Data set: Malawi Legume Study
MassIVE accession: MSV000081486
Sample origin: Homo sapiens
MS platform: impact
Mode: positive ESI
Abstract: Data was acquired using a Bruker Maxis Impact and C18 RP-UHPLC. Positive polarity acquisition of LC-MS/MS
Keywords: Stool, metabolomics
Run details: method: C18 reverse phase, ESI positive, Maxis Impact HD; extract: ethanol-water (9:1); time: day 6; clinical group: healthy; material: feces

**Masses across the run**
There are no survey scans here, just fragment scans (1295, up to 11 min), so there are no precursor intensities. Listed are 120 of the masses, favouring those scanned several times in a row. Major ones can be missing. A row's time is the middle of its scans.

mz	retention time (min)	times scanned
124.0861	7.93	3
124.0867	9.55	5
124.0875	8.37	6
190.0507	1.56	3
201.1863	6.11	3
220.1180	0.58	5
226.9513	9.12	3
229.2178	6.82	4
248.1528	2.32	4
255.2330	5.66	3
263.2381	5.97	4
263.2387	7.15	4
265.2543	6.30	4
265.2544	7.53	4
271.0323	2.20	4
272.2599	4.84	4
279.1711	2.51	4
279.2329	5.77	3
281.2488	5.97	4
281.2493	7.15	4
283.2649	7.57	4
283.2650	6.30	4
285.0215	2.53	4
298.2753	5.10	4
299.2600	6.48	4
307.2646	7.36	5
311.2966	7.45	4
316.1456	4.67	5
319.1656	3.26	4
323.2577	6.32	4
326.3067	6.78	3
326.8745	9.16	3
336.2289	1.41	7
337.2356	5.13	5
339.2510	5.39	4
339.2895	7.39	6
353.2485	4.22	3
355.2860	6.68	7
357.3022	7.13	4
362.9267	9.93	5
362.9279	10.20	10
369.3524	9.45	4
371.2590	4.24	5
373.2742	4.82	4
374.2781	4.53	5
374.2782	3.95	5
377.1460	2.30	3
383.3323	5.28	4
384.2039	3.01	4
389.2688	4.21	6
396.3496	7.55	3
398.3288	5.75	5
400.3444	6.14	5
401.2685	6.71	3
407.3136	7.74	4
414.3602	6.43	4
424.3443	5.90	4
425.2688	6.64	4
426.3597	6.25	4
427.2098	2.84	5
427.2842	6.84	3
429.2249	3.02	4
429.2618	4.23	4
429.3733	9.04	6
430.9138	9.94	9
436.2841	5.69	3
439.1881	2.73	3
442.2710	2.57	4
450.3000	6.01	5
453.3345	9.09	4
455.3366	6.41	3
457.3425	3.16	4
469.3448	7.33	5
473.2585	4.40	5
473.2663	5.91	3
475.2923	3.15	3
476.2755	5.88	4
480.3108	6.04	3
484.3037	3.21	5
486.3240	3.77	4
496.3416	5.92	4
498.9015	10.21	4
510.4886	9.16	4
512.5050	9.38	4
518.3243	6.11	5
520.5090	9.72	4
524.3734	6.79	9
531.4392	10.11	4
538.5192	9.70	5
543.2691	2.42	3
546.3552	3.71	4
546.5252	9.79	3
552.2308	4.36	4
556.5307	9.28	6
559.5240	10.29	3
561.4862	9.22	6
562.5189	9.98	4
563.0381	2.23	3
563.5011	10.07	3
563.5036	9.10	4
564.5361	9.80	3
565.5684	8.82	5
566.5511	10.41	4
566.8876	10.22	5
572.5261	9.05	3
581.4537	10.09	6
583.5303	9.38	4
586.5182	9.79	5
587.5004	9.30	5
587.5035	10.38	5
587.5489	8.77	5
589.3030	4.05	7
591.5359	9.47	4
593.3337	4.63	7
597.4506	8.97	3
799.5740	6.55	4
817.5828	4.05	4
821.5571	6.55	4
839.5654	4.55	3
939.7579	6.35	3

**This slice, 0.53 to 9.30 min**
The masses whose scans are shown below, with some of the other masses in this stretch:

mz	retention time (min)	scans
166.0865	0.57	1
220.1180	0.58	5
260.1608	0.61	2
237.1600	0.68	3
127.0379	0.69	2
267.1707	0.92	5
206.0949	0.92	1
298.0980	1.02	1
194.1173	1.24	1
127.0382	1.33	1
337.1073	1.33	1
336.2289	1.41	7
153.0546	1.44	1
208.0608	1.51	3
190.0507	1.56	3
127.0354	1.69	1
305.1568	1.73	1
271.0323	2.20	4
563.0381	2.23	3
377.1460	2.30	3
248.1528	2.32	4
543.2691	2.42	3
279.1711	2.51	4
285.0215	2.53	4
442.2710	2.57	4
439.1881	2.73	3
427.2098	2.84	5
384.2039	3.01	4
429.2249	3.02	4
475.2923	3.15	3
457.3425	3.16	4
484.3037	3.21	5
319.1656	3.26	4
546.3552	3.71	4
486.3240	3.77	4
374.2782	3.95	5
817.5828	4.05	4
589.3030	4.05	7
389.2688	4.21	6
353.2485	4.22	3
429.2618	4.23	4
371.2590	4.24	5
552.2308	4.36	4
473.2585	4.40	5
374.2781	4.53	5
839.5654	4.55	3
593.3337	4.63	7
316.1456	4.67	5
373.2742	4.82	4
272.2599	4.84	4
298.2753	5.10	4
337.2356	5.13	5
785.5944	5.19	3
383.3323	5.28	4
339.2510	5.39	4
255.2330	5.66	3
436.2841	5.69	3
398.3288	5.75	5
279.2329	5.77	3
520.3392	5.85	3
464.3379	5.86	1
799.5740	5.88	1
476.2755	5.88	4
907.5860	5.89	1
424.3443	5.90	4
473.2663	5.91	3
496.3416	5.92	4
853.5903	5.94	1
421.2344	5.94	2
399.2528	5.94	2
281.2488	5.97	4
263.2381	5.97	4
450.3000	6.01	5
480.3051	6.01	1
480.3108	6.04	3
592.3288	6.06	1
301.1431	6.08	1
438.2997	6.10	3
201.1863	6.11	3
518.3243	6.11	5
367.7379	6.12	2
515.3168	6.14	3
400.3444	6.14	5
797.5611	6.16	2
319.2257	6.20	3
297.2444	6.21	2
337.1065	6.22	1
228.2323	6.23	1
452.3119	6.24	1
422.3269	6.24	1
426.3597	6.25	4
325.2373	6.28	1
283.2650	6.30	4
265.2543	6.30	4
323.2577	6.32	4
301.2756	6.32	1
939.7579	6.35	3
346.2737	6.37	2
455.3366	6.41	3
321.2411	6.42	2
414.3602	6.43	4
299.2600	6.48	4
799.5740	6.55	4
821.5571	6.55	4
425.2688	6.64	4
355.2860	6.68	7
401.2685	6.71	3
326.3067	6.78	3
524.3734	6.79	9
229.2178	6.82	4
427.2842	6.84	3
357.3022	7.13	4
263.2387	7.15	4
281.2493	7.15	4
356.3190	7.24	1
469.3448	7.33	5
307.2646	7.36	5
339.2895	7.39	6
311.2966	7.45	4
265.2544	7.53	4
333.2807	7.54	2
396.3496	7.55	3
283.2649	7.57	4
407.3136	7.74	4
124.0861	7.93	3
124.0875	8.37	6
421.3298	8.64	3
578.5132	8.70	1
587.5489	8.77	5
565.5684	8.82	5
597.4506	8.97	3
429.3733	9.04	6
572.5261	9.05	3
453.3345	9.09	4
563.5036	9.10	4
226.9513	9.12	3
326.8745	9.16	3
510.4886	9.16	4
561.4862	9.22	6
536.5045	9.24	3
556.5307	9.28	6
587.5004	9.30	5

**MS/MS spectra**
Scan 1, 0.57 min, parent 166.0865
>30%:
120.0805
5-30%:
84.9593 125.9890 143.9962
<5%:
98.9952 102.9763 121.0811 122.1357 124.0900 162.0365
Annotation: Precursor loses CH2O2 to 120.0805. [M+H]+ of C9H11NO2, probably Phenylalanine, NC(Cc1ccccc1)C(=O)O. Class: Carboxylic acids and derivatives. This scan alone may not settle the call.
Ranked candidates for C9H11NO2 [M+H]+:
Phenylalanine, NC(Cc1ccccc1)C(=O)O: 83%
not listed: 17%

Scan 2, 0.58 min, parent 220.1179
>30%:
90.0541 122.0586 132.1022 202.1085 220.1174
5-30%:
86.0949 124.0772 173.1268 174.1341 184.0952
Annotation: Precursor loses H2O to 202.1085, 2 H2O to 184.0952. Fragment formulas: 132.1022 C6H14NO2+, 122.0586 C7H8NO+, 90.0541 C3H8NO2+. [M+H]+ of C9H17NO5, probably pantothenic acid, CC(C)(CO)C(O)C(=O)NCCC(=O)O.
Ranked candidates for C9H17NO5 [M+H]+:
pantothenic acid, CC(C)(CO)C(O)C(=O)NCCC(=O)O: 73%
3-[(3,5-dihydroxy-3-methylpentanoyl)amino]propanoic acid, CC(O)(CCO)CC(=O)NCCC(=O)O: 3%
not listed: 24%

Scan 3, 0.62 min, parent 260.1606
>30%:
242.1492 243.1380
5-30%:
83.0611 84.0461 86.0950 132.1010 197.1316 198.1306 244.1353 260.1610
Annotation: Precursor loses H2O to 242.1492. C11H22N3O4+; most likely C11H21N3O4 as [M+H]+. No structure assigned. Class: Carboxylic acids and derivatives. This scan alone may not settle the call.
Ranked candidates for C11H21N3O4 [M+H]+:
Gln-Leu, CC(C)CC(NC(=O)C(N)CCC(N)=O)C(=O)O: 5%
Gln-Ile, CCC(C)C(NC(=O)C(N)CCC(N)=O)C(=O)O: 5%
not listed: 90%

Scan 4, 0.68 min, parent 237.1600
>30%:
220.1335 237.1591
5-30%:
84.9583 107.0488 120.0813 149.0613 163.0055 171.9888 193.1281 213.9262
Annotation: Precursor loses NH3 to 220.1335. Fragment formulas: 220.1335 C13H18NO2+, 149.0613 C9H9O2+, 120.0813 C8H10N+, 107.0488 C7H7O+. Best ion formula, uncertain: C13H21N2O2+.
Ranked candidates for C13H20N2O2 [M+H]+:
N-(4-aminobutyl)-3-(4-hydroxyphenyl)propanimidic acid, NCCCCNC(=O)CCc1ccc(O)cc1: 14%
not listed: 86%

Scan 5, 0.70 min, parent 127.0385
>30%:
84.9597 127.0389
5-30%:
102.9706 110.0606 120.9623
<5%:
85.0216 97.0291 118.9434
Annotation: Best ion formula, uncertain: C6H7O3+. This scan alone may not settle the call.

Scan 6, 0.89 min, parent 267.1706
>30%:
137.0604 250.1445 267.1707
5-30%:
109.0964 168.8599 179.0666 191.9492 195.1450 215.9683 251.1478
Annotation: Precursor loses NH3 to 250.1445. Peaks explained: 250.1445 C14H20NO3+, 137.0604 C8H9O2+. Best ion formula, uncertain: C14H23N2O3+.

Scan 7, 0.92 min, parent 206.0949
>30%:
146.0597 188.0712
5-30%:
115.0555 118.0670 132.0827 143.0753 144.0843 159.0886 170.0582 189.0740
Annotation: Best ion formula, uncertain: C10H12N3O2+. This scan alone may not settle the call. Much of the strong signal is not assigned to this ion.

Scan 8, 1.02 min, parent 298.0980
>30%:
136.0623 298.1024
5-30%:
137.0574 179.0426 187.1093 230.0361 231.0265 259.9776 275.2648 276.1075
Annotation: [M+H]+ of C11H15N5O3S; best candidate, uncertain: 5'-methylthioadenosine, CSCC1OC(n2cnc3c(N)ncnc32)C(O)C1O. This scan alone may not settle the call.
Ranked candidates for C11H15N5O3S [M+H]+:
5'-methylthioadenosine, CSCC1OC(n2cnc3c(N)ncnc32)C(O)C1O: 52%
CSC1C(O)C(CO)OC1n1cnc2c(N)ncnc21: 9%
CC1(n2cnc3c(N)ncnc32)OC(CO)C(O)C1S: 4%
not listed: 35%

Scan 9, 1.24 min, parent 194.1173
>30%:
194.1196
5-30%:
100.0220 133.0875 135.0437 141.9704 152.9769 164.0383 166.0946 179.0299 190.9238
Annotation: Precursor loses C3H9N to 135.0437. The ion is C11H16NO2+. This scan alone may not settle the call.

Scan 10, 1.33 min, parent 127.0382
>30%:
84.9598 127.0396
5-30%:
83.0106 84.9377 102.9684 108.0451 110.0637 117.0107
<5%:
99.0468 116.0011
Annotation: Best ion formula, uncertain: C6H7O3+. This scan alone may not settle the call. Much of the strong signal is not assigned to this ion.

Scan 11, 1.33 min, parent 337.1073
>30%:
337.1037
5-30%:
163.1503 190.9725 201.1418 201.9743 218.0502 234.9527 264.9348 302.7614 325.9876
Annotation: Best ion formula, uncertain: C18H18NaO5+. This ion alone may not settle the call.

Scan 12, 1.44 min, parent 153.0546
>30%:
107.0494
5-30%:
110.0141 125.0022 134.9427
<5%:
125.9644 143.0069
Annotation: C8H9O3+; most likely C8H8O3 as [M+H]+. No structure assigned.
Ranked candidates for C8H8O3 [M+H]+:
4-hydroxyphenylacetic acid, O=C(O)Cc1ccc(O)cc1: 18%
Phenoxyacetic acid, O=C(O)COc1ccccc1: 7%
3-Hydroxyphenylacetic acid, O=C(O)Cc1cccc(O)c1: 6%
not listed: 69%

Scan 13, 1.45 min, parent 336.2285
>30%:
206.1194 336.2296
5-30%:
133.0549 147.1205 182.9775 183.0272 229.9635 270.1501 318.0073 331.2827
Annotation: The ion is C18H30N3O3+. This scan alone may not settle the call.

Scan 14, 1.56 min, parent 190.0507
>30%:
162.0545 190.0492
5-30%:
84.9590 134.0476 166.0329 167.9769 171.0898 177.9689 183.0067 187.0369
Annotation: Precursor loses CO to 162.0545. C10H8NO3+; most likely C10H7NO3 as [M+H]+. No structure assigned.
Ranked candidates for C10H7NO3 [M+H]+:
Kynurenic acid, O=C(O)c1cc(=O)c2ccccc2[nH]1: 33%
(8-hydroxyquinolin-2-yl) formate, O=COc1ccc2cccc(O)c2n1: 6%
not listed: 61%

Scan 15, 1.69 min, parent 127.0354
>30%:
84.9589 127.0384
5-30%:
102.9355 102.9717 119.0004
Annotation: Reads as inorganic or metal-containing ion. This scan alone may not settle the call.

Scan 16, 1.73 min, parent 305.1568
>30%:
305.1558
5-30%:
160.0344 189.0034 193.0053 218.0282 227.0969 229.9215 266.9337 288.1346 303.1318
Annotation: Best ion formula, uncertain: C12H26NaO7+. This ion alone may not settle the call.

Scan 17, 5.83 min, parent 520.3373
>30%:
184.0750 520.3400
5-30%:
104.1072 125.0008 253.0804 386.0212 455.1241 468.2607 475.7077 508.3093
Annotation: Peaks explained: 125.0008 C2H6O4P+, 104.1072 C5H14NO+. Tentatively the lipid LPC 18:2 (C26H50NO7P, [M+H]+).

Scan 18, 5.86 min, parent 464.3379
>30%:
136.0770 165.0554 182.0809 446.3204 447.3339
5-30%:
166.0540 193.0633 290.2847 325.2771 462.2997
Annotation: Peaks explained: 290.2847 C20H36N+, 182.0809 C9H12NO3+, 165.0554 C9H9O3+, 136.0770 C8H10NO+. C27H46NO5+; most likely C27H45NO5 as [M+H]+. No structure assigned. Class: Carboxylic acids and derivatives.
Ranked candidates for C27H45NO5 [M+H]+:
CCCCCCC(O)CCCCCCCCCCC(=O)NC(Cc1ccc(O)cc1)C(=O)O (in silico): 8%
CCCCCCCCCCCCCCCC(O)CC(=O)NC(Cc1ccc(O)cc1)C(=O)O (in silico): 6%
CCCCCCCC(O)CCCCCCCCCC(=O)NC(Cc1ccc(O)cc1)C(=O)O (in silico): 5%
not listed: 81%

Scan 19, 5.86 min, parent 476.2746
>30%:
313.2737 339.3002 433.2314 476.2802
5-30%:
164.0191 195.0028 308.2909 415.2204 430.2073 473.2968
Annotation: Peaks explained: 433.2314 C19H39NaO7P+, 415.2204 C19H37NaO6P+, 313.2737 C19H37O3+, 308.2909 C18H39NNaO+, 195.0028 C3H9NaO6P+. Tentatively the lipid LPE 16:0 (C21H44NO7P, [M+Na]+).

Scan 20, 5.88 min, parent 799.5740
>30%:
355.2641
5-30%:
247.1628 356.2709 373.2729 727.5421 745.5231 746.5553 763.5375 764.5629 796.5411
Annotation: C48H79O9+; most likely C48H78O9 as [M+H]+. No structure assigned. This scan alone may not settle the call.
Ranked candidates for C48H78O9 [M+H]+:
CC(CCC(=O)OC1CCC2(C)C(C1)CC(O)C1C2CC(O)C2(C)C(C(C)CCC(=O)O)CCC12)C1CCC2C3C(O)CC4CC(O)CCC4(C)C3CC(O)C12C: 39%
CC(CCC(=O)OC(=O)CCC(C)C1CCC2C3C(O)CC4CC(O)CCC4(C)C3CC(O)C12C)C1CCC2C3C(O)CC4CC(O)CCC4(C)C3CC(O)C12C: 6%
not listed: 55%

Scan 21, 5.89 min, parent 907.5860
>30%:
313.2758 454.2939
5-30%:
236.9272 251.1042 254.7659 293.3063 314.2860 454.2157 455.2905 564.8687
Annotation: Comes out with scan 19, and together they fit one molecule, C21H44NO7P, as [M+Na]+ there and [2M+H]+ here. The ion is then C42H89N2O14P2+.

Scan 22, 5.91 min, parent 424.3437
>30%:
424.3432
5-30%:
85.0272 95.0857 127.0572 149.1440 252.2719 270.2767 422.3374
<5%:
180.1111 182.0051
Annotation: The ion is C25H46NO4+. This scan alone may not settle the call.

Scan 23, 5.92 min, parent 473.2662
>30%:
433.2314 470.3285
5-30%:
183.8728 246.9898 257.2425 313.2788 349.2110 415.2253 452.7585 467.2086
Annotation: Best ion formula, uncertain: C22H43NaO7P+. This ion alone may not settle the call.

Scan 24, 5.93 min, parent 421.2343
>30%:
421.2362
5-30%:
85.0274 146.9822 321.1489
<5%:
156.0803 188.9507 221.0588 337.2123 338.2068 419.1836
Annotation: Assigned ions: 337.2123 C16H34O5P+, 146.9822 C2H5NaO4P+. Best ion formula, uncertain: C18H39NaO7P+.

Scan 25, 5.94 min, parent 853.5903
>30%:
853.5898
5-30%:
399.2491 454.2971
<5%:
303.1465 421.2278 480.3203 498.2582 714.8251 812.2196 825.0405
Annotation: The ion is C42H86NaO15+. This ion alone may not settle the call.

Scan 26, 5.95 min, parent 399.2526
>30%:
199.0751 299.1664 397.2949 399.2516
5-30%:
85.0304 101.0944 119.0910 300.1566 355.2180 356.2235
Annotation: The ion is C18H40O7P+. This scan alone may not settle the call. Much of the strong signal is not assigned to this ion.

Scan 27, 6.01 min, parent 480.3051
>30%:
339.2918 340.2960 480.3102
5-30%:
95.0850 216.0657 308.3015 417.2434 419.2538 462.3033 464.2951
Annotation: Tentatively the lipid LPE 18:1 (C23H46NO7P, [M+H]+). This scan alone may not settle the call.

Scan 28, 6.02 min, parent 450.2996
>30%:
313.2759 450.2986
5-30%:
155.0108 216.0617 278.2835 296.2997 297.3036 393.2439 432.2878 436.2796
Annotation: Precursor loses H2O to 432.2878. Tentatively the lipid LPE O-17:2 (C22H44NO6P, [M+H]+). This scan alone may not settle the call.

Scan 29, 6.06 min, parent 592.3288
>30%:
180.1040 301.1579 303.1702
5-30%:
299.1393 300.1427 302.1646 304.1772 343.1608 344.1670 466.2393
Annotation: Ranked ion formulas (unconfirmed): C35H46NO7+ 0.10. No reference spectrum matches.

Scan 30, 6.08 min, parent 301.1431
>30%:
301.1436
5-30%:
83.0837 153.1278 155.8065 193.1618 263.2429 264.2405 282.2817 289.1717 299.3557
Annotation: Best ion formula, uncertain: C16H22NaO4+. This scan alone may not settle the call.

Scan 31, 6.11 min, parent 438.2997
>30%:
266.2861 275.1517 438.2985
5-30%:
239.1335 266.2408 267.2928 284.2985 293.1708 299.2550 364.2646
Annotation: The ion is C23H45KNO4+. This ion alone may not settle the call.

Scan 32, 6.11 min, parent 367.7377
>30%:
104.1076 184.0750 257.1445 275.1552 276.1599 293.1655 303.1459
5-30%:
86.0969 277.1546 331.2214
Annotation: Small ions: 104.1076 C5H14NO+, 86.0969 C5H12N+. Possible markers: 104.1076 (choline). Formula: undetermined. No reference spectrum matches.

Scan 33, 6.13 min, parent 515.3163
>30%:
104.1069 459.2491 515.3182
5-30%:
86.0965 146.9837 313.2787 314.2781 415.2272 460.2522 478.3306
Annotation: Precursor loses C4H8 to 459.2491. Small ions: 104.1069 C5H14NO+, 86.0965 C5H12N+. Possible markers: 104.1069 (choline). Formula: undetermined. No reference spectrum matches.

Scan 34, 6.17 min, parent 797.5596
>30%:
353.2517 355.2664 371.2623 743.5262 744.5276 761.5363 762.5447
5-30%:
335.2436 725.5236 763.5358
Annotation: Precursor loses 2 H2O to 761.5363, 3 H2O to 743.5262. Assigned ions: 761.5363 C48H73O7+, 743.5262 C48H71O6+, 355.2664 C24H35O2+. Best ion formula, uncertain: C48H77O9+.
Ranked candidates for C48H76O9 [M+H]+:
CC(CCC(=O)OC1CCC2(C)C(C1)CC(O)C1C2CC(O)C2(C)C(C(C)CCC(=O)O)CCC12)C1CCC2C3C(=O)CC4CC(O)CCC4(C)C3CC(O)C12C (in silico): 19%
not listed: 81%

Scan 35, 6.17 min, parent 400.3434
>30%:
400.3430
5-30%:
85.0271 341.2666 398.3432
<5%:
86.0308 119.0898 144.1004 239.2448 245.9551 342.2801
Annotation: Assigned ions: 341.2666 C20H37O4+, 144.1004 C7H14NO2+, 85.0271 C4H5O2+. [M+H]+ of CAR 16:0, C23H45NO4 (rule-based lipid annotation).

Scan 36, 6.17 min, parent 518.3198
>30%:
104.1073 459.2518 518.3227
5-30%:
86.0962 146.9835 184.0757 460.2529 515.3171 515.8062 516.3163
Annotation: Assigned ions: 459.2518 C21H41NaO7P+, 184.0757 C12H10NO+, 104.1073 C5H14NO+, 86.0962 C5H12N+. Tentatively the lipid LPC 16:0 (C24H50NO7P, [M+Na]+).

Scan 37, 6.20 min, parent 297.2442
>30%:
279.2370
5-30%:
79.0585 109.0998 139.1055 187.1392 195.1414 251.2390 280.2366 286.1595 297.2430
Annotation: Precursor loses CH2O2 to 251.2390. Fragment formulas: 251.2390 C17H31O+, 109.0998 C8H13+. The ion is C18H33O3+.

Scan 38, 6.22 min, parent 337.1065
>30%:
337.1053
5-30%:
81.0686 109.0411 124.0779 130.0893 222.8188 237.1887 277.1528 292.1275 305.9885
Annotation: The ion is C18H18NaO5+. This ion alone may not settle the call.

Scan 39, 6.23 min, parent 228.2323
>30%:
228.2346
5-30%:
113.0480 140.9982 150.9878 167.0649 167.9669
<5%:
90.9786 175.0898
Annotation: Best ion formula, uncertain: C14H30NO+. This scan alone may not settle the call.

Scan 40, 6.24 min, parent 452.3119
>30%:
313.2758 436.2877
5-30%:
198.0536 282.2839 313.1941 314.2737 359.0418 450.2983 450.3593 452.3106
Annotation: Best ion formula, uncertain: C22H47NO6P+. This scan alone may not settle the call.

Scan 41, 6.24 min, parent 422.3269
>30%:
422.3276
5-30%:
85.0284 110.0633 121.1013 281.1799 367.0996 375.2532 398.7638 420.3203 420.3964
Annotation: The ion is C23H45NNaO4+. This ion alone may not settle the call.

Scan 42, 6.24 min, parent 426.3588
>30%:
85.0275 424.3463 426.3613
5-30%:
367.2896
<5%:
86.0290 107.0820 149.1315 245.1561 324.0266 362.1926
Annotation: Best ion formula, uncertain: C25H48NO4+. This scan alone may not settle the call.

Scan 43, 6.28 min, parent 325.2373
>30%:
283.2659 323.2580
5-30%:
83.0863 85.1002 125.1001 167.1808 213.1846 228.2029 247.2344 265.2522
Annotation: Best ion formula, uncertain: C17H34NaO4+. This ion alone may not settle the call. Much of the strong signal is not assigned to this ion.

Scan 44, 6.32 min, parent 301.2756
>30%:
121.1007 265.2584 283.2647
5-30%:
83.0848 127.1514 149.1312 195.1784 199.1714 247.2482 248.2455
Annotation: Precursor loses H2O to 283.2647. Assigned product ions: 283.2647 C18H35O2+, 199.1714 C12H23O2+, 149.1312 C11H17+, 121.1007 C9H13+, 83.0848 C6H11+. The ion is C18H37O3+.

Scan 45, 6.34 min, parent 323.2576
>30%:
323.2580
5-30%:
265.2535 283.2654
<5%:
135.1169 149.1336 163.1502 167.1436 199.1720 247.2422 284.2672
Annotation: Peaks explained: 283.2654 C18H35O2+, 265.2535 C18H33O+, 149.1336 C11H17+, 135.1169 C10H15+. Best ion formula, uncertain: C18H36NaO3+.

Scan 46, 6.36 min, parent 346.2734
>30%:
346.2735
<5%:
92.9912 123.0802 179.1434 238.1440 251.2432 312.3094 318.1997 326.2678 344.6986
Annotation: Best ion formula, uncertain: C22H36NO2+. This scan alone may not settle the call.

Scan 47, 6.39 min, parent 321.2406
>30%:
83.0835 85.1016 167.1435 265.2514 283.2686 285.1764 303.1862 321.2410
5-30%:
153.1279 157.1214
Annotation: Small ions: 85.1016 C6H13+. Formula: undetermined. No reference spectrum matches.

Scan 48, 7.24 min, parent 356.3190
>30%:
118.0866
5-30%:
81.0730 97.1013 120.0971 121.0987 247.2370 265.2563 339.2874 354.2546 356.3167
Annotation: Fragment formulas: 339.2874 C21H39O3+, 118.0866 C5H12NO2+, 97.1013 C7H13+. C21H42NO3+; most likely C21H41NO3 as [M+H]+. No structure assigned. Class: Carboxylic acids and derivatives.

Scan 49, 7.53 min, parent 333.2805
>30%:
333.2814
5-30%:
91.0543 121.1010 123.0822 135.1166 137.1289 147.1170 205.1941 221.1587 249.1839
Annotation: Fragments: 249.1839 C16H25O2+, 121.1010 C9H13+, 91.0543 C7H7+. Lipid FA 22:4 (C22H36O2, [M+H]+); chains and positions are not fixed.

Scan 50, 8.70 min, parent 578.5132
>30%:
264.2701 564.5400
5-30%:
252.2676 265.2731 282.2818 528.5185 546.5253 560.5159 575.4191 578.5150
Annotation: Assigned product ions: 282.2818 C18H36NO+, 264.2701 C18H34N+, 252.2676 C17H34N+. The ion is C36H68NO4+. Class: Sphingolipids.

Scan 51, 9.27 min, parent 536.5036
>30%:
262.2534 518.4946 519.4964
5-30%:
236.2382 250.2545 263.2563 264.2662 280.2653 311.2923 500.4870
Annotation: Assigned ions: 518.4946 C34H64NO2+, 500.4870 C34H62NO+, 311.2923 C20H39O2+, 280.2653 C18H34NO+, 262.2534 C18H32N+, 236.2382 C16H30N+. The ion is C34H66NO3+. Class: Sphingolipids.

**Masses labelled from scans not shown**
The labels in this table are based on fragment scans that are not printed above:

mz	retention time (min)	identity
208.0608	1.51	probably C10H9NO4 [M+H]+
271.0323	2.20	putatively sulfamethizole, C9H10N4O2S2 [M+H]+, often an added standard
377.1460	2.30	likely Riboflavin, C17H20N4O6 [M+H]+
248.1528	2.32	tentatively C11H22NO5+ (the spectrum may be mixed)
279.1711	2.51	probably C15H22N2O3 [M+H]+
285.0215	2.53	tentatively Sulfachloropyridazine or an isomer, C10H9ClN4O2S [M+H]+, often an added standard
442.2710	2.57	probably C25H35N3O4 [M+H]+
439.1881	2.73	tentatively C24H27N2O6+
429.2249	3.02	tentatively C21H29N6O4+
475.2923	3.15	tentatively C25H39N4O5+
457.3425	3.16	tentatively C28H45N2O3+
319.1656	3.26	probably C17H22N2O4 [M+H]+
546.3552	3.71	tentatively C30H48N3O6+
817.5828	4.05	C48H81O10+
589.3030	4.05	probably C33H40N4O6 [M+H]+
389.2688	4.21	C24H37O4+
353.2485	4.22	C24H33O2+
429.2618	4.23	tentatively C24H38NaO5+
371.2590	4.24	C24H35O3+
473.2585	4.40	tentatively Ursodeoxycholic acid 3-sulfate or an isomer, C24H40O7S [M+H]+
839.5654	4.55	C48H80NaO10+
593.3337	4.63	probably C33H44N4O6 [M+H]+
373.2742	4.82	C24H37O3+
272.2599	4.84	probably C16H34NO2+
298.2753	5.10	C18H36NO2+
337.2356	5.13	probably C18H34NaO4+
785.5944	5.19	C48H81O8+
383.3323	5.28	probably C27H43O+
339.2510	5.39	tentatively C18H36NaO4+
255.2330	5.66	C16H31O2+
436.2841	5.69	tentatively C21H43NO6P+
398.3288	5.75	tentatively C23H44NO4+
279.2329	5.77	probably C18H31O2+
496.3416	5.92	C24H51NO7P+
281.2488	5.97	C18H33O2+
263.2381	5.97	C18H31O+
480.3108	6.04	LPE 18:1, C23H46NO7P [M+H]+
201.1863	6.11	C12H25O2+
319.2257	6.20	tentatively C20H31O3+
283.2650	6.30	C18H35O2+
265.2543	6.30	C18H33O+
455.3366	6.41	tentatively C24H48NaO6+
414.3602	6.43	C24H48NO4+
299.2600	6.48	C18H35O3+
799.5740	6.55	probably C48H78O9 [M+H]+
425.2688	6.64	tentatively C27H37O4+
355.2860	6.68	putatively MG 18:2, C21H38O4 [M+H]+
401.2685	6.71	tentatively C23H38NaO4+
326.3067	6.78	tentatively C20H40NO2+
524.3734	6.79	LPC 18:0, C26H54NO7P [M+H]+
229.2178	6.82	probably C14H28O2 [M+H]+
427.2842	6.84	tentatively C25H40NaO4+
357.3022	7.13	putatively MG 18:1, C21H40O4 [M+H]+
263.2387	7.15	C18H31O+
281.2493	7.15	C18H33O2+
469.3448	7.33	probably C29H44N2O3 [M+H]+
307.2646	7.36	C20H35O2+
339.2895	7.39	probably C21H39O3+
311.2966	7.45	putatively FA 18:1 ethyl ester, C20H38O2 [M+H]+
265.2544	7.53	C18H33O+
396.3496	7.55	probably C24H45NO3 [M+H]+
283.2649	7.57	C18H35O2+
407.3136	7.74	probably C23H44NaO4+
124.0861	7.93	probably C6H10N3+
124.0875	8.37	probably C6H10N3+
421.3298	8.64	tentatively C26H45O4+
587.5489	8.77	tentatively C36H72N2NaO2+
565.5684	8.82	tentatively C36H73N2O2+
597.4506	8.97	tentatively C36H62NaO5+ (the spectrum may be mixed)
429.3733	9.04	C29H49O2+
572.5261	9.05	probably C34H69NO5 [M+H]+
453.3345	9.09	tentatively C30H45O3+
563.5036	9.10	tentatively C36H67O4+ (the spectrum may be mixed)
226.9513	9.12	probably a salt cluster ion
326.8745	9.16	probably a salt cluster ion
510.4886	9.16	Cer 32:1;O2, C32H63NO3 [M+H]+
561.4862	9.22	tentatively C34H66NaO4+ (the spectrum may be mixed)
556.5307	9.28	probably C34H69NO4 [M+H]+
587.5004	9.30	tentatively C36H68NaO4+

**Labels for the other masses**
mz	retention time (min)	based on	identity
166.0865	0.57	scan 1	likely Phenylalanine, C9H11NO2 [M+H]+
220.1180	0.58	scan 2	likely pantothenic acid, C9H17NO5 [M+H]+
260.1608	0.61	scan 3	probably C11H21N3O4 [M+H]+
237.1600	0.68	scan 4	tentatively C13H21N2O2+
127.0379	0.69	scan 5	tentatively C6H7O3+
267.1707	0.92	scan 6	tentatively C14H23N2O3+
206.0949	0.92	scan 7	tentatively C10H12N3O2+ (the spectrum may be mixed)
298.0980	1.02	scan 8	tentatively 5'-methylthioadenosine, C11H15N5O3S [M+H]+
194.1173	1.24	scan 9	probably C11H16NO2+
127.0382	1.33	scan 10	tentatively C6H7O3+ (the spectrum may be mixed)
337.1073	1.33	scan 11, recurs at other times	tentatively C18H18NaO5+ (perhaps background, or a peak's tail)
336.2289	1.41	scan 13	probably C18H30N3O3+
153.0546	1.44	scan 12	probably C8H8O3 [M+H]+
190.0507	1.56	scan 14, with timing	probably [M+H-H2O]+ of the molecule that gives 208.0608 (C10H9NO4)
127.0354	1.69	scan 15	probably an inorganic or metal-containing ion
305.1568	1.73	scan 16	tentatively C12H26NaO7+
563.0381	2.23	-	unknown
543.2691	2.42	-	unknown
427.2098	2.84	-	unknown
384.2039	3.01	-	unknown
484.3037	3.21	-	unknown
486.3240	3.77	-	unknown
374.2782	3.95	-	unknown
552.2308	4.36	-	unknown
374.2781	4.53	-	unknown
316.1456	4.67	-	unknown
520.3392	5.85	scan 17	tentatively LPC 18:2, C26H50NO7P [M+H]+
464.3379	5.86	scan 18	probably C27H45NO5 [M+H]+
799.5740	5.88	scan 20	probably C48H78O9 [M+H]+
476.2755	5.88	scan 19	tentatively LPE 16:0, C21H44NO7P [M+Na]+
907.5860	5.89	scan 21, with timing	probably [2M+H]+ of the molecule that gives 476.2755 (tentatively LPE 16:0)
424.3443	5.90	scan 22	probably C25H46NO4+
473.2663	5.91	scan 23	tentatively C22H43NaO7P+
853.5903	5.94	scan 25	probably C42H86NaO15+
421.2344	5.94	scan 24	tentatively C18H39NaO7P+
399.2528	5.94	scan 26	probably C18H40O7P+ (the spectrum may be mixed)
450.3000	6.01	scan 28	tentatively LPE O-17:2, C22H44NO6P [M+H]+
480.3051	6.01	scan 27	tentatively LPE 18:1, C23H46NO7P [M+H]+
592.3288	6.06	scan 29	unknown
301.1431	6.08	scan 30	tentatively C16H22NaO4+
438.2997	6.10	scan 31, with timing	probably [M+K]+ of the molecule that gives 400.3444 (CAR 16:0)
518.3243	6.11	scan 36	tentatively LPC 16:0, C24H50NO7P [M+Na]+
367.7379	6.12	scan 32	unknown
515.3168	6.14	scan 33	unknown
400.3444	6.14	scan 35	CAR 16:0, C23H45NO4 [M+H]+
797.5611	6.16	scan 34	tentatively C48H77O9+
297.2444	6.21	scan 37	probably C18H33O3+
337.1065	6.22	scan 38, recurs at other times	probably C18H18NaO5+ (perhaps background, or a peak's tail)
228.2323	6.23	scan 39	tentatively C14H30NO+
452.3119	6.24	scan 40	tentatively C22H47NO6P+
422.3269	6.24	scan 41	probably C23H45NNaO4+
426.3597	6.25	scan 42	tentatively C25H48NO4+
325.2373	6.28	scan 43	tentatively C17H34NaO4+ (the spectrum may be mixed)
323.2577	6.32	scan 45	tentatively C18H36NaO3+
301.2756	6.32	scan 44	probably C18H37O3+
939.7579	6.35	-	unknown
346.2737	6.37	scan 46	tentatively C22H36NO2+
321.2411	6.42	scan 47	unknown
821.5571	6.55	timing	probably [M+Na]+ of the molecule that gives 799.5740 (C48H78O9)
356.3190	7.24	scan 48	probably C21H41NO3 [M+H]+
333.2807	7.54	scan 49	FA 22:4, C22H36O2 [M+H]+
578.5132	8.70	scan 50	C36H68NO4+
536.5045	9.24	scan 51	C34H66NO3+

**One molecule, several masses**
- At 1.51 min, 2 masses probably come from one molecule, C10H9NO4: 208.0608 [M+H]+ and 190.0507 [M+H-H2O]+.
- At 5.88 min, 2 masses probably come from one molecule, tentatively LPE 16:0 (C21H44NO7P): 476.2755 [M+Na]+ and 907.5860 [2M+H]+.
- At 6.14 min, 2 masses probably come from one molecule, CAR 16:0 (C23H45NO4): 400.3444 [M+H]+ and 438.2997 [M+K]+.
- At 6.55 min, 2 masses probably come from one molecule, C48H78O9: 799.5740 [M+H]+ and 821.5571 [M+Na]+.